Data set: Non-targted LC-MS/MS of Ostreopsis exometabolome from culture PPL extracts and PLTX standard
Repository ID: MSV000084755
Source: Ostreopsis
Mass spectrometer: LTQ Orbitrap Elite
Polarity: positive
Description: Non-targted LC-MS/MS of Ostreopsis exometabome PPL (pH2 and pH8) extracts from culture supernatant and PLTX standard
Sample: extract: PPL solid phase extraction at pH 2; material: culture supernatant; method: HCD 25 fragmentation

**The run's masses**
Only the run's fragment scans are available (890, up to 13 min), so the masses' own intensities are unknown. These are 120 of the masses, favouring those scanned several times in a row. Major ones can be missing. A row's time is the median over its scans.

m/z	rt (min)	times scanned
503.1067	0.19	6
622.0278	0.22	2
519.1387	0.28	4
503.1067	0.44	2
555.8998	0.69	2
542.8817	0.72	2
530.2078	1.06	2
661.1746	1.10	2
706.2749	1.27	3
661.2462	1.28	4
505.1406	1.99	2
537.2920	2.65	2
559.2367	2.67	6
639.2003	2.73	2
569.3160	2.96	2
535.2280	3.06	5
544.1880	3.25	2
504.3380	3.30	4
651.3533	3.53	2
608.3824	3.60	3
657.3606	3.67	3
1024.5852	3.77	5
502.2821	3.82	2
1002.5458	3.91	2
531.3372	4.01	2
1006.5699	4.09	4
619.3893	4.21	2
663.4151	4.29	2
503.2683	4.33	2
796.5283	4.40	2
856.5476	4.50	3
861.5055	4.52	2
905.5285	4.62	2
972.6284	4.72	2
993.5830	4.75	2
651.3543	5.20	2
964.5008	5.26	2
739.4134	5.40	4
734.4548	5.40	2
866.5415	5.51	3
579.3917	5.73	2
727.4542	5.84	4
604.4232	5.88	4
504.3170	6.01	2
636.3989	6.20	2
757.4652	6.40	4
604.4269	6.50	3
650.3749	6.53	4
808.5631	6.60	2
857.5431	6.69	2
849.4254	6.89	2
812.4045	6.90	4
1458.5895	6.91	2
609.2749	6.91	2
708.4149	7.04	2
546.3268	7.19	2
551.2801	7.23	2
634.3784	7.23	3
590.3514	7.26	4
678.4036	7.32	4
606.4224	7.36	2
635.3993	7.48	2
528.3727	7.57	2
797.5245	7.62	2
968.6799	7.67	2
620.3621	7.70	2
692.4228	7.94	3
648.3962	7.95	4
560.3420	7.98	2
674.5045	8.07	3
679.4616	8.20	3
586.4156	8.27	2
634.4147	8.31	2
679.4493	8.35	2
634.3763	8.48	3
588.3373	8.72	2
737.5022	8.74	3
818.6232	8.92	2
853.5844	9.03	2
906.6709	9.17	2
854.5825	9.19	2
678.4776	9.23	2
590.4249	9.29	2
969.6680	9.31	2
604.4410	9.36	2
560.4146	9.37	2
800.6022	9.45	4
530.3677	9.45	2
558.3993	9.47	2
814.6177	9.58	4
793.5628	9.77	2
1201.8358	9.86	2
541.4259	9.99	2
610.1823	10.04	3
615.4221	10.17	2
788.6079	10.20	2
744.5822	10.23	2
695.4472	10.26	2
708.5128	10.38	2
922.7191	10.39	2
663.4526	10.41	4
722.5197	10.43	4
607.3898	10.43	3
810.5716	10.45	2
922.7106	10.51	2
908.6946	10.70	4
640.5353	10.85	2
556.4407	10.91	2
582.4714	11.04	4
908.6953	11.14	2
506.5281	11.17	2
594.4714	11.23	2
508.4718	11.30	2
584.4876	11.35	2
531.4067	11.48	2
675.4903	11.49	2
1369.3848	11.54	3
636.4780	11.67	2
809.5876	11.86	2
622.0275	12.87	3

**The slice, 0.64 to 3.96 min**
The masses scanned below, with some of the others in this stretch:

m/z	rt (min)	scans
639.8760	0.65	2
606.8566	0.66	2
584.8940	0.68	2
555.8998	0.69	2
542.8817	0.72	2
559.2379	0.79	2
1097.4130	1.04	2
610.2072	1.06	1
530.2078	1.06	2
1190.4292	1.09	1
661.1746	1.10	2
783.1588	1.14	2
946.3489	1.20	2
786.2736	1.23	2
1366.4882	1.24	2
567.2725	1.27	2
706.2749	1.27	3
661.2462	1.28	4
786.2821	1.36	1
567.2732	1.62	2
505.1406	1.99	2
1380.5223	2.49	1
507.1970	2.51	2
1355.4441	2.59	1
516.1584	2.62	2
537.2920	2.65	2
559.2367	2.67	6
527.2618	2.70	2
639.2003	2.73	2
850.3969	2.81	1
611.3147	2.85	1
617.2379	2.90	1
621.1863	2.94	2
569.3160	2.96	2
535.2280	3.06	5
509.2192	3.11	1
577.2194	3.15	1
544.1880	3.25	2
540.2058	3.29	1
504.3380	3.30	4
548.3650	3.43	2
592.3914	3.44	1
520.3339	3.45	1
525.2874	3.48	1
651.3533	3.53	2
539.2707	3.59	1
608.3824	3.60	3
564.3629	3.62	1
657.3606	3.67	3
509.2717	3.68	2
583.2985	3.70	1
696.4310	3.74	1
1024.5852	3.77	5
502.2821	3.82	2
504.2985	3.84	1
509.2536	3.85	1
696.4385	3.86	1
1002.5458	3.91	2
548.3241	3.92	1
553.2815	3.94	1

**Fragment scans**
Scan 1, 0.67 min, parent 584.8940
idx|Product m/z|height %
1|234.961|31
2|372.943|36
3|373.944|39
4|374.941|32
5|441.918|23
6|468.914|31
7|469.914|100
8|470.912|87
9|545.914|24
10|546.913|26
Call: Reads as inorganic or metal-containing ion.

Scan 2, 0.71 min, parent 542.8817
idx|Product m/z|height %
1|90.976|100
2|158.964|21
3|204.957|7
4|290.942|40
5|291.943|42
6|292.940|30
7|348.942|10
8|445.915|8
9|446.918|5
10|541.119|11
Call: Reads as inorganic or metal-containing ion.

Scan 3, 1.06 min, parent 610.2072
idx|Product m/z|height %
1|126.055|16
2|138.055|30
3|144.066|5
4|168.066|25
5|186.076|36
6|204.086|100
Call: Ion formula probably C23H36N3O16+. Class: Organooxygen compounds.
Peak assignments:
  126.055 C6H8NO2+
  138.055 C7H8NO2+
  144.066 C6H10NO3+
  168.066 C8H10NO3+
  186.076 C8H12NO4+
  204.086 C8H14NO5+

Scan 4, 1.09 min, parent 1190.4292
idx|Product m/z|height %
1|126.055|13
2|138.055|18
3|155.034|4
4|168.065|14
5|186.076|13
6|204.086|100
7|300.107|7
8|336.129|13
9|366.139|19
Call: Low-mass fragments fit 168.065 C8H10NO3+, 138.055 C7H8NO2+, 126.055 C6H8NO2+.

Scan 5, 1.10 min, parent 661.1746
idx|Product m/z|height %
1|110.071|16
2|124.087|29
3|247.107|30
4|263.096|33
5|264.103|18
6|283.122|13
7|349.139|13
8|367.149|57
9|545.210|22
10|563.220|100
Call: Low-mass fragments fit 124.087 C6H10N3+, 110.071 C5H8N3+. Possible markers: 110.071 (histidine immonium).

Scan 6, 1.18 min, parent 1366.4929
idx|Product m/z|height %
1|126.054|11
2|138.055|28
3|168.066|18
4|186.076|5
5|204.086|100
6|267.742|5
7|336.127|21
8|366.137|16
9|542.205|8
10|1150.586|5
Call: Low-mass fragments fit 168.066 C8H10NO3+, 138.055 C7H8NO2+.

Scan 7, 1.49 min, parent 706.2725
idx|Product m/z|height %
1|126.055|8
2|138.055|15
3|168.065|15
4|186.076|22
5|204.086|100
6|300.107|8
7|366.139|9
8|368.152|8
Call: Tentatively CC(=O)NC1C(OC2C(O)C(CO)OC(OC3C(CO)OC(C)C(O)C3O)C2O)OC(CO)C(OC2OC(CO)C(O)C(O)C2O)C1O or a related isomer (C27H47NO20, [M+H]+). Class: Organooxygen compounds.
Peak assignments:
  126.055 C6H8NO2+
  138.055 C7H8NO2+
  168.065 C8H10NO3+
  186.076 C8H12NO4+
  204.086 C8H14NO5+
  300.107 C13H18NO7+
  366.139 C14H24NO10+

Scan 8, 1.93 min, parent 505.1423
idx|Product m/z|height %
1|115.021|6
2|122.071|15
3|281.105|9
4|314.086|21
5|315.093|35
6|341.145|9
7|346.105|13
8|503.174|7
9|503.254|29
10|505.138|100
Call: Low-mass fragments fit 122.071 C6H8N3+.

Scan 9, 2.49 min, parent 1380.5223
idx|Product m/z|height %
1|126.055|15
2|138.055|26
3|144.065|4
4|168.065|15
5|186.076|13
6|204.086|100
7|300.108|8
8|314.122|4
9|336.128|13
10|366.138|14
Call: Low-mass fragments fit 168.065 C8H10NO3+, 138.055 C7H8NO2+, 126.055 C6H8NO2+.

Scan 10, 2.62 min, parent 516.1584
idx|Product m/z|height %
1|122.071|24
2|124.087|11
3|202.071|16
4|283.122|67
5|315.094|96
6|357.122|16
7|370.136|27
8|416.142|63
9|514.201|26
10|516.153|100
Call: Low-mass fragments fit 124.087 C6H10N3+, 122.071 C6H8N3+.

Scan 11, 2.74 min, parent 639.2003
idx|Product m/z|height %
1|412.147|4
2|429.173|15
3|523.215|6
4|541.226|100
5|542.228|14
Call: Candidate ion formulas, none certain: C21H40N2O18P+ 0.48.

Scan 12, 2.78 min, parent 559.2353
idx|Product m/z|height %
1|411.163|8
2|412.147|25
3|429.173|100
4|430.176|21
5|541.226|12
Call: Ion formula probably C23H39N6O6S2+.
Peak assignments:
  412.147 C17H26N5O3S2+
  429.173 C17H29N6O3S2+
  541.226 C23H37N6O5S2+ (loss of H2O)
Structure candidates for C23H38N6O6S2 [M+H]+, most likely first:
  CC(=C(CCO)SSCCNC(=O)CCNC(=O)C(O)C(C)(C)CO)N(C=O)Cc1cnc(C)nc1N (in silico), p=0.14
  not listed, p=0.86

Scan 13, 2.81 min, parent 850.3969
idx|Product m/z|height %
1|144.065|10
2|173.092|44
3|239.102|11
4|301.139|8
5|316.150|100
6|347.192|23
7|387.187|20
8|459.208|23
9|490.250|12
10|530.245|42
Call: Low-mass fragments fit 173.092 C7H13N2O3+, 144.065 C6H10NO3+.

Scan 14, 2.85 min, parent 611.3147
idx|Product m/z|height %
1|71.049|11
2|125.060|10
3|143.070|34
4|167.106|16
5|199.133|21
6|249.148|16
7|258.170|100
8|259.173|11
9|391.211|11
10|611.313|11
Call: Low-mass fragments fit 143.070 C7H11O3+, 125.060 C7H9O2+, 71.049 C4H7O+.

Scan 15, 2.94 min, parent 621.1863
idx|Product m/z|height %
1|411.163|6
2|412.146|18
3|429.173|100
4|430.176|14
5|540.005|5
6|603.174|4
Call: Candidate ion formulas, none certain: C35H29N2O9+ 0.23.

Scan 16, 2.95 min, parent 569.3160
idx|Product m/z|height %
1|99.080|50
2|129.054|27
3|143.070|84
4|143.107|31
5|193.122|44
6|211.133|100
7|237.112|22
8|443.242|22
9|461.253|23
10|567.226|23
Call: Low-mass fragments fit 143.107 C8H15O2+, 143.070 C7H11O3+, 129.054 C6H9O3+.

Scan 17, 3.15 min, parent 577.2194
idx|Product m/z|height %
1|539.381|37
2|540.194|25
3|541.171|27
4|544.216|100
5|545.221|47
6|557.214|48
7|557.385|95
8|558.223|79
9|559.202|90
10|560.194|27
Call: Losses from the precursor: NH3 to 560.194, HF to 557.214.

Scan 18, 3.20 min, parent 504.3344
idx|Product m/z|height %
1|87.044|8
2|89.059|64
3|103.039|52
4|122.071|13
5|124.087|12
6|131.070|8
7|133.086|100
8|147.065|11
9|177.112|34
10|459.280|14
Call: C22H50NO11+; most likely C22H46O11 as [M+NH4]+. No structure assigned. Class: Organooxygen compounds.
Peak assignments:
  87.044 C4H7O2+
  89.059 C4H9O2+
  103.039 C4H7O3+
  131.070 C6H11O3+
  147.065 C6H11O4+
  177.112 C8H17O4+
  459.280 C20H43O11+ (loss of C2H7N)

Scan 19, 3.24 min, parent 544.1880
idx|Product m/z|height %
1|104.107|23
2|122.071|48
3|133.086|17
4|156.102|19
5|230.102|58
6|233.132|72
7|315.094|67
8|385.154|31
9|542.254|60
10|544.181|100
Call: Low-mass fragments fit 156.102 C8H14NO2+, 104.107 C5H14NO+. Possible markers: 104.107 (choline).

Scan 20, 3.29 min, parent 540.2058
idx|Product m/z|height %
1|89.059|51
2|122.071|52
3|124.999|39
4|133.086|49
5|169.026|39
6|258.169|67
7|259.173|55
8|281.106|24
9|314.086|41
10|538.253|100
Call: Low-mass fragments fit 89.059 C4H9O2+. Possible markers: 89.059 (polyethylene glycol unit).

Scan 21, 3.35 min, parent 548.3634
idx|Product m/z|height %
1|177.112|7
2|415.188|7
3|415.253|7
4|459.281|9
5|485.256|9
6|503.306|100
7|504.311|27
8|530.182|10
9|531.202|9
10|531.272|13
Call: C24H54NO12+; most likely C24H50O12 as [M+NH4]+. No structure assigned. This scan alone may not settle the call.
Peak assignments:
  177.112 C8H17O4+
  415.253 C18H39O10+
  503.306 C22H47O12+ (loss of C2H7N)
Structure candidates for C24H50O12 [M+NH4]+, most likely first:
  CCOCCOCCOCCOCCOCCOCCOCCOCCOCCOCCOCCO (in silico), p=0.12
  not listed, p=0.88

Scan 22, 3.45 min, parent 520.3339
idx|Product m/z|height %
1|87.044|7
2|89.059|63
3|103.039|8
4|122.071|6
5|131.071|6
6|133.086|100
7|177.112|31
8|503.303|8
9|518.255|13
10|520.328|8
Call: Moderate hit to undecaethylene glycol, C(COCCOCCO)OCCOCCOCCOCCOCCOCCOCCOCCO; C22H46O12 as [M+NH4]+. The formula is firmer than the structure.
Peak assignments:
  87.044 C4H7O2+
  89.059 C4H9O2+
  131.071 C6H11O3+
  177.112 C8H17O4+
  503.303 C22H47O12+ (loss of NH3)
  520.328 C22H50NO12+ (precursor)

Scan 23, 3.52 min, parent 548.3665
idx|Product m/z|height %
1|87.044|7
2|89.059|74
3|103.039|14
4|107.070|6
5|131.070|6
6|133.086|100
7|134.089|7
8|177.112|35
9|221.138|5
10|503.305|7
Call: C24H54NO12+; most likely C24H50O12 as [M+NH4]+. No structure assigned.
Peak assignments:
  87.044 C4H7O2+
  89.059 C4H9O2+
  103.039 C4H7O3+
  107.070 C4H11O3+
  131.070 C6H11O3+
  177.112 C8H17O4+
  221.138 C10H21O5+
  503.305 C22H47O12+ (loss of C2H7N)
Structure candidates for C24H50O12 [M+NH4]+, most likely first:
  CCOCCOCCOCCOCCOCCOCCOCCOCCOCCOCCOCCO (in silico), p=0.13
  not listed, p=0.87

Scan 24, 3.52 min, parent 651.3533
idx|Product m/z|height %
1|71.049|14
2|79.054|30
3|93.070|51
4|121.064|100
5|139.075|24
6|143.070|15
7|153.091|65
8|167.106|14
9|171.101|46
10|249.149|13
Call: Candidate ion formulas, none certain: C38H51O9+ 0.65. If right, neutral C38H50O9, [M+H]+. Assuming C38H51O9+: assigned product ions: 171.101 C9H15O3+, 167.106 C10H15O2+, 153.091 C9H13O2+, 143.070 C7H11O3+, 139.075 C8H11O2+, 121.064 C8H9O+, 93.070 C7H9+, 79.054 C6H7+, 71.049 C4H7O+.

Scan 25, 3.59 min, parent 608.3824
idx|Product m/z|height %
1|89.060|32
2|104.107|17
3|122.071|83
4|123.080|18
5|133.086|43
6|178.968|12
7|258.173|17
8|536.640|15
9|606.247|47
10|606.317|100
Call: Ion formula probably C26H58NO14+. This scan alone may not settle the call.

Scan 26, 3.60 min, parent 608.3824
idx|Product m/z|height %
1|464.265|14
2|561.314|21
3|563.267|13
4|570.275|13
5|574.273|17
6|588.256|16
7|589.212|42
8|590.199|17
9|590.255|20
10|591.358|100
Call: Ion formula probably C26H58NO14+. This scan alone may not settle the call. Some main peaks are unassigned, so the spectrum may be mixed.

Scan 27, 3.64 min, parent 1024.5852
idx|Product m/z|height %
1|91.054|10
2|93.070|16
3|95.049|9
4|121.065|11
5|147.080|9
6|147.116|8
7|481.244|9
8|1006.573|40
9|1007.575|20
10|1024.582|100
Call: Ion formula probably C53H86NO18+.
Peak assignments:
  91.054 C7H7+
  93.070 C7H9+
  95.049 C6H7O+
  121.065 C8H9O+
  147.080 C10H11O+
  147.116 C11H15+
  1006.573 C53H84NO17+ (loss of H2O)
  1007.575 C53H85NO17+•
  1024.582 C53H86NO18+ (precursor)

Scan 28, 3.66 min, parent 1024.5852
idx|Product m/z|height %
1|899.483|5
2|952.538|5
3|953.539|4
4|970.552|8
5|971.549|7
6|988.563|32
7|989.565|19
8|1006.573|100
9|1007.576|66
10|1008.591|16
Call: Ion formula probably C53H86NO18+.
Peak assignments:
  952.538 C53H78NO14+
  970.552 C53H80NO15+ (loss of 3 H2O)
  988.563 C53H82NO16+ (loss of 2 H2O)
  989.565 C53H83NO16+•
  1006.573 C53H84NO17+ (loss of H2O)
  1007.576 C53H85NO17+•

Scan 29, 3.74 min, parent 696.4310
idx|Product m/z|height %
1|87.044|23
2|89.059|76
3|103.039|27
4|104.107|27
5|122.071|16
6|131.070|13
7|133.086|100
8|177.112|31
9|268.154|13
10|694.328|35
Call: Low-mass fragments fit 131.070 C6H11O3+, 122.071 C6H8N3+, 104.107 C5H14NO+, 103.039 C4H7O3+, 89.059 C4H9O2+, 87.044 C4H7O2+. Possible markers: 104.107 (choline), 89.059 (polyethylene glycol unit).

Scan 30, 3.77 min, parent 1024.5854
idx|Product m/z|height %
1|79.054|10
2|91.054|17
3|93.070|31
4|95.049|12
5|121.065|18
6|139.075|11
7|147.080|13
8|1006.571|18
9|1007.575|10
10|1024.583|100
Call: Ion formula probably C53H86NO18+.
Peak assignments:
  79.054 C6H7+
  91.054 C7H7+
  93.070 C7H9+
  95.049 C6H7O+
  121.065 C8H9O+
  139.075 C8H11O2+
  147.080 C10H11O+
  1006.571 C53H84NO17+ (loss of H2O)
  1007.575 C53H85NO17+•
  1024.583 C53H86NO18+ (precursor)

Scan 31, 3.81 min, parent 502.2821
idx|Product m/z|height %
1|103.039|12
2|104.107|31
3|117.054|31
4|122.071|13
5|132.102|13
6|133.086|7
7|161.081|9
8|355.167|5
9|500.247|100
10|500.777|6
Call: Low-mass fragments fit 132.102 C6H14NO2+, 122.071 C6H8N3+, 117.054 C5H9O3+, 104.107 C5H14NO+, 103.039 C4H7O3+. Possible markers: 104.107 (choline).

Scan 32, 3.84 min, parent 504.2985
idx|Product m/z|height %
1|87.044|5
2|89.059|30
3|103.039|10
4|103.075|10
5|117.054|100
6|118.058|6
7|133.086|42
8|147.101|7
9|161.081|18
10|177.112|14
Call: [M+NH4]+ of C21H42O12, probably COC(=O)COCCOCCOCCOCCOCCOCCOCCOCCOCCO.
Peak assignments:
  87.044 C4H7O2+
  89.059 C4H9O2+ (piece *CCOCCO)
  103.039 C4H7O3+
  103.075 C5H11O2+
  117.054 C5H9O3+
  147.101 C7H15O3+
  161.081 C7H13O4+
  177.112 C8H17O4+ (piece *CCOCCOCCOCCO)
Structure candidates for C21H42O12 [M+NH4]+, most likely first:
  COC(=O)COCCOCCOCCOCCOCCOCCOCCOCCOCCO, p=0.77
  not listed, p=0.23

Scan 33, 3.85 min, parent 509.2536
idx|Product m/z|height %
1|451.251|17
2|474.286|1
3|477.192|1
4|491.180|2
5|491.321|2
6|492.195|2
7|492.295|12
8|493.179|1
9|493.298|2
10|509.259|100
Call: Comes out with scan 32, and the two masses fit one molecule, C21H42O12, as [M+NH4]+ there and [M+Na]+ here. [M+Na]+ of C21H42O12; best candidate, uncertain: COC(=O)COCCOCCOCCOCCOCCOCCOCCOCCOCCO. Another ion of the same compound would help confirm this.

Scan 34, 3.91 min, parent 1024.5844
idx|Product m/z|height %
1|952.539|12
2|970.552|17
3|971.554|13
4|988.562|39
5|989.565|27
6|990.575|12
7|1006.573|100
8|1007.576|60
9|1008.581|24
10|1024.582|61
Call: Ion formula probably C53H86NO18+.
Peak assignments:
  952.539 C53H78NO14+
  970.552 C53H80NO15+ (loss of 3 H2O)
  971.554 C50H83O18+ (loss of C3H3N)
  988.562 C53H82NO16+ (loss of 2 H2O)
  989.565 C53H83NO16+•
  1006.573 C53H84NO17+ (loss of H2O)
  1007.576 C53H85NO17+•
  1024.582 C53H86NO18+ (precursor)

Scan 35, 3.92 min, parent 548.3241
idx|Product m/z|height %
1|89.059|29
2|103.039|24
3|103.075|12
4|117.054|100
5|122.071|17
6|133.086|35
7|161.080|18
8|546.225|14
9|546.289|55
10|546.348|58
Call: Low-mass fragments fit 122.071 C6H8N3+, 117.054 C5H9O3+, 103.075 C5H11O2+, 103.039 C4H7O3+, 89.059 C4H9O2+. Possible markers: 89.059 (polyethylene glycol unit).

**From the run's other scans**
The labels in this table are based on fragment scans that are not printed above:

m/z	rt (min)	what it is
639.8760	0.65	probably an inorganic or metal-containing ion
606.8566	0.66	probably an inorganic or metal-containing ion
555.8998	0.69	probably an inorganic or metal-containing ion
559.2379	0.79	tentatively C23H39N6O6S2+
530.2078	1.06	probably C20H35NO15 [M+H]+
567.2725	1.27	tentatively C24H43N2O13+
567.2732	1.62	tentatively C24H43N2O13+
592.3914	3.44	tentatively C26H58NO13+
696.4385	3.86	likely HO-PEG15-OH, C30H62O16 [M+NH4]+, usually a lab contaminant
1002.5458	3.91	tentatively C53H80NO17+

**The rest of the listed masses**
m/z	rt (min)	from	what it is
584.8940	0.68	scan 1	probably an inorganic or metal-containing ion
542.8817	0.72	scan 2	probably an inorganic or metal-containing ion
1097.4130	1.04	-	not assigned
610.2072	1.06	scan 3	tentatively C23H36N3O16+
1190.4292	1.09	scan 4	not assigned
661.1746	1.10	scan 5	not assigned
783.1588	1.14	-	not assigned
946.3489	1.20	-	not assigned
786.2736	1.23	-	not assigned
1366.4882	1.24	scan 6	not assigned
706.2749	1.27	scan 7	tentatively CC(=O)NC1C(OC2C(O)C(CO)OC(OC3C(CO)OC(C)C(O)C3O)C2O)OC(CO)C(OC2OC(CO)C(O)C(O)C2O)C1O or an isomer, C27H47NO20 [M+H]+
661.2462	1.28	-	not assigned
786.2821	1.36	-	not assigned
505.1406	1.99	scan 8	not assigned
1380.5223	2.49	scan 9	not assigned
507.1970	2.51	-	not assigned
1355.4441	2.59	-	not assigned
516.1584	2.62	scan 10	not assigned
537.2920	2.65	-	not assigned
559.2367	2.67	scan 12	tentatively C23H39N6O6S2+
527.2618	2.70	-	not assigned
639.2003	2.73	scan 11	not assigned
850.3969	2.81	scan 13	not assigned
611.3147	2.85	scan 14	not assigned
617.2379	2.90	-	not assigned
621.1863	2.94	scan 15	not assigned
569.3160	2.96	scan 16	not assigned
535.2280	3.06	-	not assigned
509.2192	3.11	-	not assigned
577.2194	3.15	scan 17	not assigned
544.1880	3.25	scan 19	not assigned
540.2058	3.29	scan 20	not assigned
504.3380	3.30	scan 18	probably C22H46O11 [M+NH4]+
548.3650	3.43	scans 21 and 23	probably C24H50O12 [M+NH4]+
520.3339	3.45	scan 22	tentatively undecaethylene glycol or an isomer, C22H46O12 [M+NH4]+, usually a lab contaminant
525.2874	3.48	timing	probably [M+Na]+ of the molecule that gives 520.3339 (tentatively undecaethylene glycol or an isomer), usually a lab contaminant
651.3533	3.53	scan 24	not assigned
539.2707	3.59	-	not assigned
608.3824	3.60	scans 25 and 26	tentatively C26H58NO14+
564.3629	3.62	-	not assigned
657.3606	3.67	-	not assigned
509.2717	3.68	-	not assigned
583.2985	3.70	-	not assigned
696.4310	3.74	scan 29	not assigned
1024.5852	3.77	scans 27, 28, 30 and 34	tentatively C53H86NO18+
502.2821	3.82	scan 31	not assigned
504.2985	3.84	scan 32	likely COC(=O)COCCOCCOCCOCCOCCOCCOCCOCCOCCO, C21H42O12 [M+NH4]+, usually a lab contaminant
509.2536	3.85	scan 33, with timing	probably [M+Na]+ of the molecule that gives 504.2985 (likely COC(=O)COCCOCCOCCOCCOCCOCCOCCOCCOCCO), usually a lab contaminant
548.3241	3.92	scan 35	not assigned
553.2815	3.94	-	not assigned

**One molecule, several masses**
- At 3.45 min, 2 masses probably come from one molecule, tentatively undecaethylene glycol or an isomer (C22H46O12), usually a lab contaminant: 520.3339 [M+NH4]+ and 525.2874 [M+Na]+.
- At 3.84 min, 2 masses probably come from one molecule, likely COC(=O)COCCOCCOCCOCCOCCOCCOCCOCCOCCO (C21H42O12), usually a lab contaminant: 504.2985 [M+NH4]+ and 509.2536 [M+Na]+.